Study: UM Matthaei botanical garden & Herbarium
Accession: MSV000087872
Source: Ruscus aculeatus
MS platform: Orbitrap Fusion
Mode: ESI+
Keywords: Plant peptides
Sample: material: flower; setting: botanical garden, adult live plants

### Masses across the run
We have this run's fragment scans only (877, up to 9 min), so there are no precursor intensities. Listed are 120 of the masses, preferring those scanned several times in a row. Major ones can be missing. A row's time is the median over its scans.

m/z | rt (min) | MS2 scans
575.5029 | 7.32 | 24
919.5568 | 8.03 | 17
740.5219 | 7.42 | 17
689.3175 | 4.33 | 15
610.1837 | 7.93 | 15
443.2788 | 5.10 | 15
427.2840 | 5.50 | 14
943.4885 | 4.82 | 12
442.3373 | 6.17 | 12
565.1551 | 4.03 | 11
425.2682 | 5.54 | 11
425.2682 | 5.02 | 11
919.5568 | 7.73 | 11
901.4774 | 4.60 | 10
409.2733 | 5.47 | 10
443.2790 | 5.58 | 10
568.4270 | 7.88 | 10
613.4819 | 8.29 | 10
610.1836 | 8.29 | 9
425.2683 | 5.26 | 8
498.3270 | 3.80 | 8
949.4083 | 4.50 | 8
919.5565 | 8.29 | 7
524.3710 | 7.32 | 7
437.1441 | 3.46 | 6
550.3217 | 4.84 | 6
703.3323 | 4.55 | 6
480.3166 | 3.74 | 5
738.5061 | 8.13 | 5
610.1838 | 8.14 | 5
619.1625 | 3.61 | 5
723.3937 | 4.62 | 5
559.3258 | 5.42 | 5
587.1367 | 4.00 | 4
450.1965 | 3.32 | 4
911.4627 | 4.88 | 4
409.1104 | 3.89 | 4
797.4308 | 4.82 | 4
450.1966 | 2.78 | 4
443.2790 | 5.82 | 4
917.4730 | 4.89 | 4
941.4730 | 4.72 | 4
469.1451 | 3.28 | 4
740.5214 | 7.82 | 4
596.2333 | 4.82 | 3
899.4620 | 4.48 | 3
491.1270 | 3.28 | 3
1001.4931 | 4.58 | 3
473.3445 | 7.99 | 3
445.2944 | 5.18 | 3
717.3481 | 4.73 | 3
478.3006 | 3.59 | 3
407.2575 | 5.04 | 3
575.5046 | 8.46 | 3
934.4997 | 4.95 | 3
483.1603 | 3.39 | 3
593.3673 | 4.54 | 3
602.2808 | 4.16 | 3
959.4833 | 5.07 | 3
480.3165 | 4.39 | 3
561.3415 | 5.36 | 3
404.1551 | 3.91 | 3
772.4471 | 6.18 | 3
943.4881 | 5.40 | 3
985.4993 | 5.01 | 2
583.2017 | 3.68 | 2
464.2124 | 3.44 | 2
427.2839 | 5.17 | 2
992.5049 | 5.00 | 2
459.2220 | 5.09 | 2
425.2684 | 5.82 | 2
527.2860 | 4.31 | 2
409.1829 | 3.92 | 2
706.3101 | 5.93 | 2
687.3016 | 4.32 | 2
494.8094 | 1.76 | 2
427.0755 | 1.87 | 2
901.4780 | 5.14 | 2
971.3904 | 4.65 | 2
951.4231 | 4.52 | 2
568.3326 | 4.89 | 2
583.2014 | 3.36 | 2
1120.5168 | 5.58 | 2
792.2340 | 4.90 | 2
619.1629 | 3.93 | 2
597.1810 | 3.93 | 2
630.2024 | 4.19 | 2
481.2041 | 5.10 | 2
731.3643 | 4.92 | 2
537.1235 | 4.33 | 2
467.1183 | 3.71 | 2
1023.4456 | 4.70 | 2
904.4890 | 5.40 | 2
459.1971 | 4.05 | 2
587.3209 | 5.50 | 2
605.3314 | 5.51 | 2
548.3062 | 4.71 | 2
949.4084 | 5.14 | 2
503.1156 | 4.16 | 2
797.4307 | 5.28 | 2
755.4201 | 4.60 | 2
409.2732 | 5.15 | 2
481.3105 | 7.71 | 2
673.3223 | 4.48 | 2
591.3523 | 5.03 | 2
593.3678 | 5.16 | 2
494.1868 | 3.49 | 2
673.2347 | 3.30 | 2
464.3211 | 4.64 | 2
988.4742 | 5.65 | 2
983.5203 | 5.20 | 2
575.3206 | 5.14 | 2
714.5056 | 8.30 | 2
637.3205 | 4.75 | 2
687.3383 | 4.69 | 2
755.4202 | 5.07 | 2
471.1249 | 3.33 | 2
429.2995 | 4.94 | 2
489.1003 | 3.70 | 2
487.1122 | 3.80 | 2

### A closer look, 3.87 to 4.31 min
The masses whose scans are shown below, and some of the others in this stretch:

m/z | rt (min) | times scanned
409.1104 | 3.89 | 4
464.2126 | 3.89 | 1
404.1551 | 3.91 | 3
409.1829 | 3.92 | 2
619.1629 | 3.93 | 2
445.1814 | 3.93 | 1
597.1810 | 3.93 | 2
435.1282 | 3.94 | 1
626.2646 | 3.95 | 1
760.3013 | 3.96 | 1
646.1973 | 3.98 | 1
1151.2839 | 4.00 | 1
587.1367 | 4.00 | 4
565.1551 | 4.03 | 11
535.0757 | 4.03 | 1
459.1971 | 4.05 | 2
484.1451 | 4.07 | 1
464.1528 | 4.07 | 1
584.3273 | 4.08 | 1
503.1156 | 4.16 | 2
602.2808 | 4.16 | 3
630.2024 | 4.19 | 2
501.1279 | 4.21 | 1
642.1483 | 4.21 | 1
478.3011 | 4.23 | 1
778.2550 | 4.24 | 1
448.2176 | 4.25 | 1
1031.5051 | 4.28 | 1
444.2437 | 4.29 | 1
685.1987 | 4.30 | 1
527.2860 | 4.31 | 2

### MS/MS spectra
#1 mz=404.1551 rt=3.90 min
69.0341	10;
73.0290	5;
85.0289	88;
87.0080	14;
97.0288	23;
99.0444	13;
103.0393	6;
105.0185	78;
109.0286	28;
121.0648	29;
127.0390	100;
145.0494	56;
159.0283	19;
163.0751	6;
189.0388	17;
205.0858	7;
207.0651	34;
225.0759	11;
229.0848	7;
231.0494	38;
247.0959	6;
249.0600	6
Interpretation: Level 3: related to the [M+NH4]+ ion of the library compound, Cc1cc(OC2OC(COC(=O)CC(=O)O)C(O)C(O)C2O)c(C(C)C)cc1O, with -C2H4 (-28.0313 Da). (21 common, 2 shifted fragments) Formula C17H22O10, [M+NH4]+. Treat the relationship as a lead only.
Fragment ions:
69.0341 C4H5O+
73.0290 C3H5O2+
85.0289 C4H5O2+
87.0080 C3H3O3+
97.0288 C5H5O2+
99.0444 C5H7O2+
103.0393 C4H7O3+
105.0185 C3H5O4+
109.0286 C6H5O2+
121.0648 C8H9O+
127.0390 C6H7O3+
145.0494 C6H9O4+
159.0283 C6H7O5+
163.0751 C10H11O2+
189.0388 C7H9O6+
231.0494 C9H11O7+

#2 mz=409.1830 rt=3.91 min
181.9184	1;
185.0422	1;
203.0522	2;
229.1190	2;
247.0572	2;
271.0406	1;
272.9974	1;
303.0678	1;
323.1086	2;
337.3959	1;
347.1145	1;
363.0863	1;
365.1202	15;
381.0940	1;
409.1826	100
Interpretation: Ion C19H30NaO8+, likely [M+Na]+ of C19H30O8; structure open.
Possible structures for C19H30O8 [M+Na]+ (probability):
6% CC(=O)C=CC12OC1(C)CC(OC1OC(CO)C(O)C(O)C1O)CC2(C)C
6% Citroside A, CC(=O)C=C=C1C(C)(C)CC(O)CC1(C)OC1OC(CO)C(O)C(O)C1O
5% CC1=C(C=CC(C)OC2OC(CO)C(O)C(O)C2O)C(C)(C)CC(O)C1=O
5% CC(=O)C=C(O)C1=C(C)CC(OC2OC(CO)C(O)C(O)C2O)CC1(C)C
78% something else
Fragment ions:
185.0422 C6H10NaO5+
203.0522 C6H12NaO6+
247.0572 C11H12NaO5+
365.1202 C16H22NaO8+
409.1826 C19H30NaO8+ precursor

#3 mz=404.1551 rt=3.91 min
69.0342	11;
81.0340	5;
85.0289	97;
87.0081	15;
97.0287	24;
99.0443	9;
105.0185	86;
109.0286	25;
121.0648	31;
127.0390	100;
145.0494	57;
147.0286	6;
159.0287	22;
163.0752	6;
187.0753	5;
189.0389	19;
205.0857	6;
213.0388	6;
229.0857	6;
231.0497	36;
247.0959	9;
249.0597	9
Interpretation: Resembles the [M+NH4]+ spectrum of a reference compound (Cc1cc(OC2OC(COC(=O)CC(=O)O)C(O)C(O)C2O)c(C(C)C)cc1O, m/z 432.1864); the precursor differs by -C2H4. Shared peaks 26, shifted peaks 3. Ion C17H26NO10+, neutral C17H22O10. The scaffold is a hypothesis.
Fragment ions:
69.0342 C4H5O+
81.0340 C5H5O+
85.0289 C4H5O2+
87.0081 C3H3O3+
97.0287 C5H5O2+
99.0443 C5H7O2+
105.0185 C3H5O4+
109.0286 C6H5O2+
121.0648 C8H9O+
127.0390 C6H7O3+
145.0494 C6H9O4+
147.0286 C5H7O5+
159.0287 C6H7O5+
163.0752 C10H11O2+
189.0389 C7H9O6+
213.0388 C9H9O6+
231.0497 C9H11O7+

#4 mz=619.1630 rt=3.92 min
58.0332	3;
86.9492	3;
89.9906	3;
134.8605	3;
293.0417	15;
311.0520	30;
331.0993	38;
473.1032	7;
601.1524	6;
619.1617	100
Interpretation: Ion C27H32NaO15+, likely [M+Na]+ of C27H32O15; structure open.
Fragment ions:
293.0417 C15H10NaO5+
311.0520 C15H12NaO6+
331.0993 C12H20NaO9+
601.1524 C27H30NaO14+
619.1617 C27H32NaO15+ precursor

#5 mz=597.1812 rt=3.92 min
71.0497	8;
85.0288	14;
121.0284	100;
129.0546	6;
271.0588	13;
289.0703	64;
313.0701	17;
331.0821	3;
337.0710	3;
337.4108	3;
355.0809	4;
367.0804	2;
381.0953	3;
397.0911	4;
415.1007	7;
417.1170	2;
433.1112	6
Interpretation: Appears at about the same time as scan 4, and together they fit one molecule, C27H32O15, as [M+Na]+ there and [M+H]+ here. The ion is then C27H33O15+.
Fragment ions:
71.0497 C4H7O+
85.0288 C4H5O2+
121.0284 C7H5O2+
129.0546 C6H9O3+
289.0703 C15H13O6+
313.0701 C17H13O6+
355.0809 C19H15O7+

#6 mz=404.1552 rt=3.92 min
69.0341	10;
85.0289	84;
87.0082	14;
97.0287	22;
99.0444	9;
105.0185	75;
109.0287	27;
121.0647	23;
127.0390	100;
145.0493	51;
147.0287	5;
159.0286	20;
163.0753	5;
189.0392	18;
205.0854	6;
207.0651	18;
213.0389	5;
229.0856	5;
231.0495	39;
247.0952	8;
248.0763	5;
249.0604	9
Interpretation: Level 3: related to the [M+NH4]+ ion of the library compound, Cc1cc(OC2OC(COC(=O)CC(=O)O)C(O)C(O)C2O)c(C(C)C)cc1O, with -C2H4 (-28.0313 Da). 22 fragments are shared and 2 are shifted. That gives C17H22O10 ([M+NH4]+). The link is tentative.
Fragment ions:
69.0341 C4H5O+
85.0289 C4H5O2+
87.0082 C3H3O3+
97.0287 C5H5O2+
99.0444 C5H7O2+
105.0185 C3H5O4+
109.0287 C6H5O2+
121.0647 C8H9O+
127.0390 C6H7O3+
145.0493 C6H9O4+
147.0287 C5H7O5+
159.0286 C6H7O5+
163.0753 C10H11O2+
189.0392 C7H9O6+
213.0389 C9H9O6+
231.0495 C9H11O7+

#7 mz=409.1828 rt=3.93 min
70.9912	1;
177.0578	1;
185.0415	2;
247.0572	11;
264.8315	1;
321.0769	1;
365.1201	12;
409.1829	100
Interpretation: Tentative composition C19H30NaO8+.
Fragment ions:
185.0415 C6H10NaO5+
247.0572 C11H12NaO5+
365.1201 C16H22NaO8+
409.1829 C19H30NaO8+ precursor

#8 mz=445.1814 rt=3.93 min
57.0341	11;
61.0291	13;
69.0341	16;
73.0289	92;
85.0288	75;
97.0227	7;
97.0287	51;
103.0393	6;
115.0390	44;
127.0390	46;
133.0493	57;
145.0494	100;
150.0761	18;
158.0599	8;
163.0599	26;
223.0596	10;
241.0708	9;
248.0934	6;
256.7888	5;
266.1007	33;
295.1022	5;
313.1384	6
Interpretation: [M+NH4]+ of C19H25NO10; a weak lead is Vicianin, N#CC(OC1OC(COC2OCC(O)C(O)C2O)C(O)C(O)C1O)c1ccccc1 or something close to it.
Possible structures for C19H25NO10 [M+NH4]+ (probability):
38% Vicianin, N#CC(OC1OC(COC2OCC(O)C(O)C2O)C(O)C(O)C1O)c1ccccc1
4% N#CCc1ccc(OC2OC(COC3OCC(O)C(O)C3O)C(O)C(O)C2O)cc1 (in silico)
58% something else
Fragment ions:
57.0341 C3H5O+
61.0291 C2H5O2+
69.0341 C4H5O+
73.0289 C3H5O2+
85.0288 C4H5O2+
97.0287 C5H5O2+
103.0393 C4H7O3+
115.0390 C5H7O3+
127.0390 C6H7O3+
133.0493 C5H9O4+
145.0494 C6H9O4+
150.0761 C5H12NO4+
158.0599 C10H8NO+
163.0599 C6H11O5+
223.0596 C11H11O5+
241.0708 C11H13O6+
295.1022 C11H19O9+

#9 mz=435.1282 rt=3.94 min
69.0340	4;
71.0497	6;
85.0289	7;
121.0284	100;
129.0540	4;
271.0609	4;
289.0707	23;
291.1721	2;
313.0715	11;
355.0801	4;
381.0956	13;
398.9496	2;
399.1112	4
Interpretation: Ion formula C21H23O10+; adduct and structure open.
Fragment ions:
71.0497 C4H7O+
85.0289 C4H5O2+
121.0284 C7H5O2+
271.0609 C15H11O5+
289.0707 C15H13O6+
313.0715 C17H13O6+

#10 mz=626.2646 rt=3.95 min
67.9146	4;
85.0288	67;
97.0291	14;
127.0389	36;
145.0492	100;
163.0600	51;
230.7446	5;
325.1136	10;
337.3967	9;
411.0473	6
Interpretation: [M+NH4]+ of C26H40O16; a weak lead is OCC1OC(OCC2OC(OCCc3ccccc3)C(OC3OC(CO)C(O)C(O)C3O)C(O)C2O)C(O)C(O)C1O or something close to it. Likely class: Organooxygen compounds.
Possible structures for C26H40O16 [M+NH4]+ (probability):
12% OCC1OC(OCC2OC(OCCc3ccccc3)C(OC3OC(CO)C(O)C(O)C3O)C(O)C2O)C(O)C(O)C1O
88% something else
Fragment ions:
85.0288 C4H5O2+
97.0291 C5H5O2+
127.0389 C6H7O3+
145.0492 C6H9O4+
163.0600 C6H11O5+
325.1136 C12H21O10+

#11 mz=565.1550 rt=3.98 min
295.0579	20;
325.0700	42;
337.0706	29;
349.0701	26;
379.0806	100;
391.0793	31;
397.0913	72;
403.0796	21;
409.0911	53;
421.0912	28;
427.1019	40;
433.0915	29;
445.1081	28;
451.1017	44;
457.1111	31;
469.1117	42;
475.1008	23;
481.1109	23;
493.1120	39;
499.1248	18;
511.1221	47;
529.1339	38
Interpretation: Ion formula C26H29O14+; adduct and structure open. Likely class: Flavonoids.
Fragment ions:
325.0700 C18H13O6+
337.0706 C19H13O6+
397.0913 C21H17O8+
421.0912 C23H17O8+
427.1019 C22H19O9+
433.0915 C24H17O8+
451.1017 C24H19O9+
469.1117 C24H21O10+
493.1120 C26H21O10+
499.1248 C25H23O11+
511.1221 C26H23O11+
529.1339 C26H25O12+

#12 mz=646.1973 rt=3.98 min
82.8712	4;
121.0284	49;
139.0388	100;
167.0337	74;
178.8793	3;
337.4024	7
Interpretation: Ion formula C27H36NO17+; adduct and structure open.
Fragment ions:
121.0284 C7H5O2+
139.0388 C7H7O3+
167.0337 C8H7O4+

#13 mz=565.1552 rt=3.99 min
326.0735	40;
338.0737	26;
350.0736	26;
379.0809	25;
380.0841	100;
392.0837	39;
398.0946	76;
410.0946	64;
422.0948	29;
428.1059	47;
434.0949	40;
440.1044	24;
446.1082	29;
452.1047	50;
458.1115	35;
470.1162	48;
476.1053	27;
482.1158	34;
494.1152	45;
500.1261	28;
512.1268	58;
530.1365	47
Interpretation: Ion formula C26H29O14+; adduct and structure open. This scan alone may not settle the call. Much of the strong signal is not assigned to this ion.

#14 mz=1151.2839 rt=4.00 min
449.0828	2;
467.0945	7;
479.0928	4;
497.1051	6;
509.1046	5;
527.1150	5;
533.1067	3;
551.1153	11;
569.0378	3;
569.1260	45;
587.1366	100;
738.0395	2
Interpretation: Ion formula C52H56NaO28+; adduct and structure open. Much of the strong signal is not assigned to this ion.

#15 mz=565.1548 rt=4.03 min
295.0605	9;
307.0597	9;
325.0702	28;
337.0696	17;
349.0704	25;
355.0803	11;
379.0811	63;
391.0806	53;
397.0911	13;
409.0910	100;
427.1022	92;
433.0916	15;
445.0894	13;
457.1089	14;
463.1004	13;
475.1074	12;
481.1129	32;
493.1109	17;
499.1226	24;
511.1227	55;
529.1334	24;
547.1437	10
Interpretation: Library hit: Isoschaftoside; C26H28O14; [M+H]+; C1OC(c2c(O)c(C3OC(CO)C(O)C(O)C3O)c3oc(-c4ccc(O)cc4)cc(=O)c3c2O)C(O)C(O)C1O. The isomer Schaftoside (O=c1cc(-c2ccc(O)cc2)oc2c(C3OCC(O)C(O)C3O)c(O)c(C3OC(CO)C(O)C(O)C3O)c(O)c12) fits about as well. Compound class: Phenylpropanoids and polyketides > Flavonoids.
Fragment ions:
295.0605 C17H11O5+
307.0597 C18H11O5+
325.0702 C18H13O6+
355.0803 C19H15O7+
397.0911 C21H17O8+
427.1022 C22H19O9+
433.0916 C24H17O8+
475.1074 C19H23O14+
481.1129 C25H21O10+
499.1226 C25H23O11+
511.1227 C26H23O11+
529.1334 C26H25O12+

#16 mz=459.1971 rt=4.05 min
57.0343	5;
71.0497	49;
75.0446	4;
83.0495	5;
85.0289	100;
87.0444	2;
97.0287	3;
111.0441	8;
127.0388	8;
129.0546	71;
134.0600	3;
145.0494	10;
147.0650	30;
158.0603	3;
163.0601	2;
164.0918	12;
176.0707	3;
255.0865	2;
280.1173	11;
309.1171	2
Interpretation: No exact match. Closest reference: {[2-O-(6-Deoxy-alpha-L-mannopyranosyl)-beta-D-glucopyranosyl]oxy}(4-hydroxyphenyl)acetonitrile, CC1OC(OC2C(OC(C#N)c3ccc(O)cc3)OC(CO)C(O)C2O)C(O)C(O)C1O ([M+NH4]+ 475.1922), shifted by -15.9949 (-O). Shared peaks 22, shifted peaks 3. Likely C20H27NO10, observed as [M+NH4]+. Reads as one oxygen fewer (a deoxy form). The scaffold is a hypothesis.
Fragment ions:
57.0343 C3H5O+
71.0497 C4H7O+
75.0446 C3H7O2+
83.0495 C5H7O+
85.0289 C4H5O2+
87.0444 C4H7O2+
97.0287 C5H5O2+
111.0441 C6H7O2+
127.0388 C6H7O3+
129.0546 C6H9O3+
145.0494 C6H9O4+
147.0650 C6H11O4+
163.0601 C6H11O5+
164.0918 C6H14NO4+
255.0865 C12H15O6+
280.1173 C14H18NO5+

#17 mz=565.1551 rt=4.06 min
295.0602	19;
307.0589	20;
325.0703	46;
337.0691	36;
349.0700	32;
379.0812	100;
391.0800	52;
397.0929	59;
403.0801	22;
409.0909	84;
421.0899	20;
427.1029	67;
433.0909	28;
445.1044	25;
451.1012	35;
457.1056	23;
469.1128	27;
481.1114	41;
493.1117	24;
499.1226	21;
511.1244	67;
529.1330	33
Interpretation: Ion formula C26H29O14+; adduct and structure open. Likely class: Flavonoids.
Fragment ions:
295.0602 C17H11O5+
325.0703 C18H13O6+
397.0929 C21H17O8+
403.0801 C23H15O7+
427.1029 C22H19O9+
433.0909 C24H17O8+
451.1012 C24H19O9+
469.1128 C24H21O10+
493.1117 C26H21O10+
499.1226 C25H23O11+
511.1244 C26H23O11+
529.1330 C26H25O12+

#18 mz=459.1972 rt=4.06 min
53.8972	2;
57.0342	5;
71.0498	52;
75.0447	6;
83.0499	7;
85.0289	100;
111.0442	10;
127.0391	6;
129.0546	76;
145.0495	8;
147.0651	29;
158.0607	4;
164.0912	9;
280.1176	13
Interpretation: Ion C20H31N2O10+, likely [M+NH4]+ of C20H27NO10; structure open. Likely class: Organooxygen compounds.
Possible structures for C20H27NO10 [M+NH4]+ (probability):
9% CC1OC(OC2C(OC(C#N)c3ccccc3)OC(CO)C(O)C2O)C(O)C(O)C1O (in silico)
8% Mandelonitrile rutinoside, CC1OC(OCC2OC(OC(C#N)c3ccccc3)C(O)C(O)C2O)C(O)C(O)C1O
4% CC1OC(OCC2OC(Oc3ccc(CC#N)cc3)C(O)C(O)C2O)C(O)C(O)C1O (in silico)
79% something else
Fragment ions:
57.0342 C3H5O+
71.0498 C4H7O+
75.0447 C3H7O2+
83.0499 C5H7O+
85.0289 C4H5O2+
111.0442 C6H7O2+
127.0391 C6H7O3+
129.0546 C6H9O3+
145.0495 C6H9O4+
147.0651 C6H11O4+
164.0912 C6H14NO4+
280.1176 C14H18NO5+

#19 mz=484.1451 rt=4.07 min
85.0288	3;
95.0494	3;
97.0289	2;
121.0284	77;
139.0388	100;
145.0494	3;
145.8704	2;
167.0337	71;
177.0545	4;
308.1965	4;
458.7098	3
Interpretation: Ion C21H26NO12+, likely [M+NH4]+ of C21H22O12; structure open.
Fragment ions:
121.0284 C7H5O2+
139.0388 C7H7O3+
167.0337 C8H7O4+

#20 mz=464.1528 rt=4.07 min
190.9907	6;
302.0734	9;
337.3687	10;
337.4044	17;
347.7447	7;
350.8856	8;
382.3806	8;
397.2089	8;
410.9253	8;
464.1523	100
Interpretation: Comes out with scan 16, and together they fit one molecule, C20H27NO10, as [M+NH4]+ there and [M+Na]+ here. So this ion is probably C20H27NNaO10+.

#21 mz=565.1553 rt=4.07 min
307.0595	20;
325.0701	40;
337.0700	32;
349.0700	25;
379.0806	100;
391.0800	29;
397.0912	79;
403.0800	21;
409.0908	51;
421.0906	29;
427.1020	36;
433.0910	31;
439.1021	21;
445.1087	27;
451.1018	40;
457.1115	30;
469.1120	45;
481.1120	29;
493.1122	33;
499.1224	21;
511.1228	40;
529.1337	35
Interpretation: Ion formula C26H29O14+; adduct and structure open. Likely class: Flavonoids.
Fragment ions:
307.0595 C18H11O5+
325.0701 C18H13O6+
337.0700 C19H13O6+
397.0912 C21H17O8+
421.0906 C23H17O8+
427.1020 C22H19O9+
433.0910 C24H17O8+
439.1021 C23H19O9+
451.1018 C24H19O9+
469.1120 C24H21O10+
481.1120 C25H21O10+
493.1122 C26H21O10+
499.1224 C25H23O11+
511.1228 C26H23O11+
529.1337 C26H25O12+

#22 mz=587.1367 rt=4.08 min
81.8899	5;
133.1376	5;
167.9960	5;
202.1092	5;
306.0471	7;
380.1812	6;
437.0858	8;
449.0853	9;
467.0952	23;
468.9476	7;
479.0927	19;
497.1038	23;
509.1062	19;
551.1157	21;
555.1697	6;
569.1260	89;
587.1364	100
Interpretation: Elutes with scan 15, and together they fit one molecule, C26H28O14, as [M+H]+ there and [M+Na]+ here. Going by this scan only: Tentatively Schaftoside, O=c1cc(-c2ccc(O)cc2)oc2c(C3OCC(O)C(O)C3O)c(O)c(C3OC(CO)C(O)C(O)C3O)c(O)c12 (C26H28O14, [M+Na]+). Likely class: Flavonoids.
Possible structures for C26H28O14 [M+Na]+ (probability):
60% Schaftoside, O=c1cc(-c2ccc(O)cc2)oc2c(C3OCC(O)C(O)C3O)c(O)c(C3OC(CO)C(O)C(O)C3O)c(O)c12
11% Isoschaftoside, O=c1cc(-c2ccc(O)cc2)oc2c(C3OC(CO)C(O)C(O)C3O)c(O)c(C3OCC(O)C(O)C3O)c(O)c12
3% COc1ccc(-c2cc(=O)c3c(O)c(C4OCC(O)C(O)C4O)c(O)c(C4OCC(O)C(O)C4O)c3o2)cc1O
26% something else
Fragment ions:
449.0853 C22H18NaO9+
467.0952 C22H20NaO10+
509.1062 C24H22NaO11+
569.1260 C26H26NaO13+
587.1364 C26H28NaO14+ precursor

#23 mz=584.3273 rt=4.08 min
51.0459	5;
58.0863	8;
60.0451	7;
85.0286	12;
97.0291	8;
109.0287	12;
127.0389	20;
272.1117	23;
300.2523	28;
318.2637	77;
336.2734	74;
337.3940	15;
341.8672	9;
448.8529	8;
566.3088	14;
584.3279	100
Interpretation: Tentative composition C26H50NO13+. Another ion of the same compound would help confirm this.

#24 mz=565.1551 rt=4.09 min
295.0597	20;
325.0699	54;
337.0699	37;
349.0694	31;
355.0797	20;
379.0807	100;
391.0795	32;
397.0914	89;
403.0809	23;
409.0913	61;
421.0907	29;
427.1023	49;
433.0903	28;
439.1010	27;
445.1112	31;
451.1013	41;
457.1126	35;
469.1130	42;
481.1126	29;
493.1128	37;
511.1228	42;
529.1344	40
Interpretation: Ion formula C26H29O14+; adduct and structure open. Likely class: Flavonoids.
Fragment ions:
295.0597 C17H11O5+
325.0699 C18H13O6+
337.0699 C19H13O6+
397.0914 C21H17O8+
403.0809 C23H15O7+
421.0907 C23H17O8+
427.1023 C22H19O9+
451.1013 C24H19O9+
457.1126 C23H21O10+
469.1130 C24H21O10+
481.1126 C25H21O10+
493.1128 C26H21O10+
511.1228 C26H23O11+
529.1344 C26H25O12+

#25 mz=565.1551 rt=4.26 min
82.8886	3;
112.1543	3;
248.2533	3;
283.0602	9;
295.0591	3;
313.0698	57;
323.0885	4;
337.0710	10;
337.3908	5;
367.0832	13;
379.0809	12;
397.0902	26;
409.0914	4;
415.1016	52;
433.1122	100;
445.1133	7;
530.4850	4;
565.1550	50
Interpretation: Ion C26H29O14+, likely [M+H]+ of C26H28O14; structure open.
Possible structures for C26H28O14 [M+H]+ (probability):
34% O=c1cc(-c2ccc(O)cc2)oc2c(C3OC(CO)C(O)C(O)C3OC3OCC(O)C(O)C3O)c(O)cc(O)c12
13% Isovitexin 2''-O-arabinoside, O=c1cc(-c2ccc(O)cc2)oc2cc(O)c(C3OC(CO)C(O)C(O)C3OC3OCC(O)C(O)C3O)c(O)c12
53% something else
Fragment ions:
283.0602 C16H11O5+
313.0698 C17H13O6+
337.0710 C19H13O6+
415.1016 C21H19O9+
433.1122 C21H21O10+
445.1133 C22H21O10+
565.1550 C26H29O14+ precursor

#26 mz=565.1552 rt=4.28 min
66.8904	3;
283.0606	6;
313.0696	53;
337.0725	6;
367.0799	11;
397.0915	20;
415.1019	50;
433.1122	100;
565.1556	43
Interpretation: Ion C26H29O14+, likely [M+H]+ of C26H28O14; structure open.
Possible structures for C26H28O14 [M+H]+ (probability):
34% O=c1cc(-c2ccc(O)cc2)oc2c(C3OC(CO)C(O)C(O)C3OC3OCC(O)C(O)C3O)c(O)cc(O)c12
13% Isovitexin 2''-O-arabinoside, O=c1cc(-c2ccc(O)cc2)oc2cc(O)c(C3OC(CO)C(O)C(O)C3OC3OCC(O)C(O)C3O)c(O)c12
53% something else
Fragment ions:
283.0606 C16H11O5+
397.0915 C21H17O8+
415.1019 C21H19O9+
433.1122 C21H21O10+
565.1556 C26H29O14+ precursor

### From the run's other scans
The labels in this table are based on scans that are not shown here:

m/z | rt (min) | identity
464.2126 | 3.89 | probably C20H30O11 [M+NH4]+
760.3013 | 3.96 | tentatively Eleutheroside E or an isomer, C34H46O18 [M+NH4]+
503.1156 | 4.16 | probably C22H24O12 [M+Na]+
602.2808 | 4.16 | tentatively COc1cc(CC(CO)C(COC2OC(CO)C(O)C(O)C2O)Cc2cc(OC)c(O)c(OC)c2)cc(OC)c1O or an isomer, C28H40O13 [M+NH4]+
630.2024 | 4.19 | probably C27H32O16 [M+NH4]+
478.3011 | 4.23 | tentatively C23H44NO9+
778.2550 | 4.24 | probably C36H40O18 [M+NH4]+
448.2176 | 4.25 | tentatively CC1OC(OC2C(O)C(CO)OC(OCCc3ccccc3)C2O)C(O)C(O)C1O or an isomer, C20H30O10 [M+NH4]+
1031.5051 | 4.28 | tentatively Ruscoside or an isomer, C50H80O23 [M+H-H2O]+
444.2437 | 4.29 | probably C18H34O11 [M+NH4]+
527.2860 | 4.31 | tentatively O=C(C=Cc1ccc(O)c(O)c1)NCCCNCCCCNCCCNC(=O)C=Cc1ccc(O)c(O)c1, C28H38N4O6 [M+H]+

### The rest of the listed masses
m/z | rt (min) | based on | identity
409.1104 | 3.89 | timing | probably [M+Na]+ of the molecule that gives 404.1551 (C17H22O10)
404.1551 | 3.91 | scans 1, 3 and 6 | probably C17H22O10 [M+NH4]+
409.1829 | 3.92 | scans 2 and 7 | probably C19H30O8 [M+Na]+
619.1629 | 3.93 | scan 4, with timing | probably [M+Na]+ of the molecule that gives 597.1810 (C27H32O15)
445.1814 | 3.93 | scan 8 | tentatively Vicianin or an isomer, C19H25NO10 [M+NH4]+
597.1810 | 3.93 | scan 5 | probably C27H32O15 [M+H]+
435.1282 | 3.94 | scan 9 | C21H23O10+
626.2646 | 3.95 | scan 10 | tentatively OCC1OC(OCC2OC(OCCc3ccccc3)C(OC3OC(CO)C(O)C(O)C3O)C(O)C2O)C(O)C(O)C1O or an isomer, C26H40O16 [M+NH4]+
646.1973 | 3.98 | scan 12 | C27H36NO17+
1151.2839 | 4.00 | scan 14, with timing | probably [2M+Na]+ of the molecule that gives 565.1551 (putatively Isoschaftoside or an isomer)
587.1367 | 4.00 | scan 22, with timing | tentatively Schaftoside, C26H28O14 [M+Na]+, though it may just be [M+Na]+ of the molecule that gives 565.1551 (putatively Isoschaftoside or an isomer)
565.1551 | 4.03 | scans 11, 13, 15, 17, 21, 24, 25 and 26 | putatively Isoschaftoside or an isomer, C26H28O14 [M+H]+
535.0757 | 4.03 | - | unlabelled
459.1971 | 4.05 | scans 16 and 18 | probably C20H27NO10 [M+NH4]+
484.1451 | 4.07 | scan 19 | probably C21H22O12 [M+NH4]+
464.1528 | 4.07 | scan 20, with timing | probably [M+Na]+ of the molecule that gives 459.1971 (C20H27NO10)
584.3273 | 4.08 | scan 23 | tentatively C26H50NO13+
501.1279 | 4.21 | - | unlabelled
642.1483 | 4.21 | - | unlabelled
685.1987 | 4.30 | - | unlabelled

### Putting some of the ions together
- At 3.91 min, 2 masses probably come from one molecule, C17H22O10: 404.1551 [M+NH4]+ and 409.1104 [M+Na]+.
- At 3.93 min, 2 masses probably come from one molecule, C27H32O15: 597.1810 [M+H]+ and 619.1629 [M+Na]+.
- At 4.03 min, 2 masses probably come from one molecule, putatively Isoschaftoside or an isomer (C26H28O14): 565.1551 [M+H]+ and 1151.2839 [2M+Na]+.
- At 4.05 min, 2 masses probably come from one molecule, C20H27NO10: 459.1971 [M+NH4]+ and 464.1528 [M+Na]+.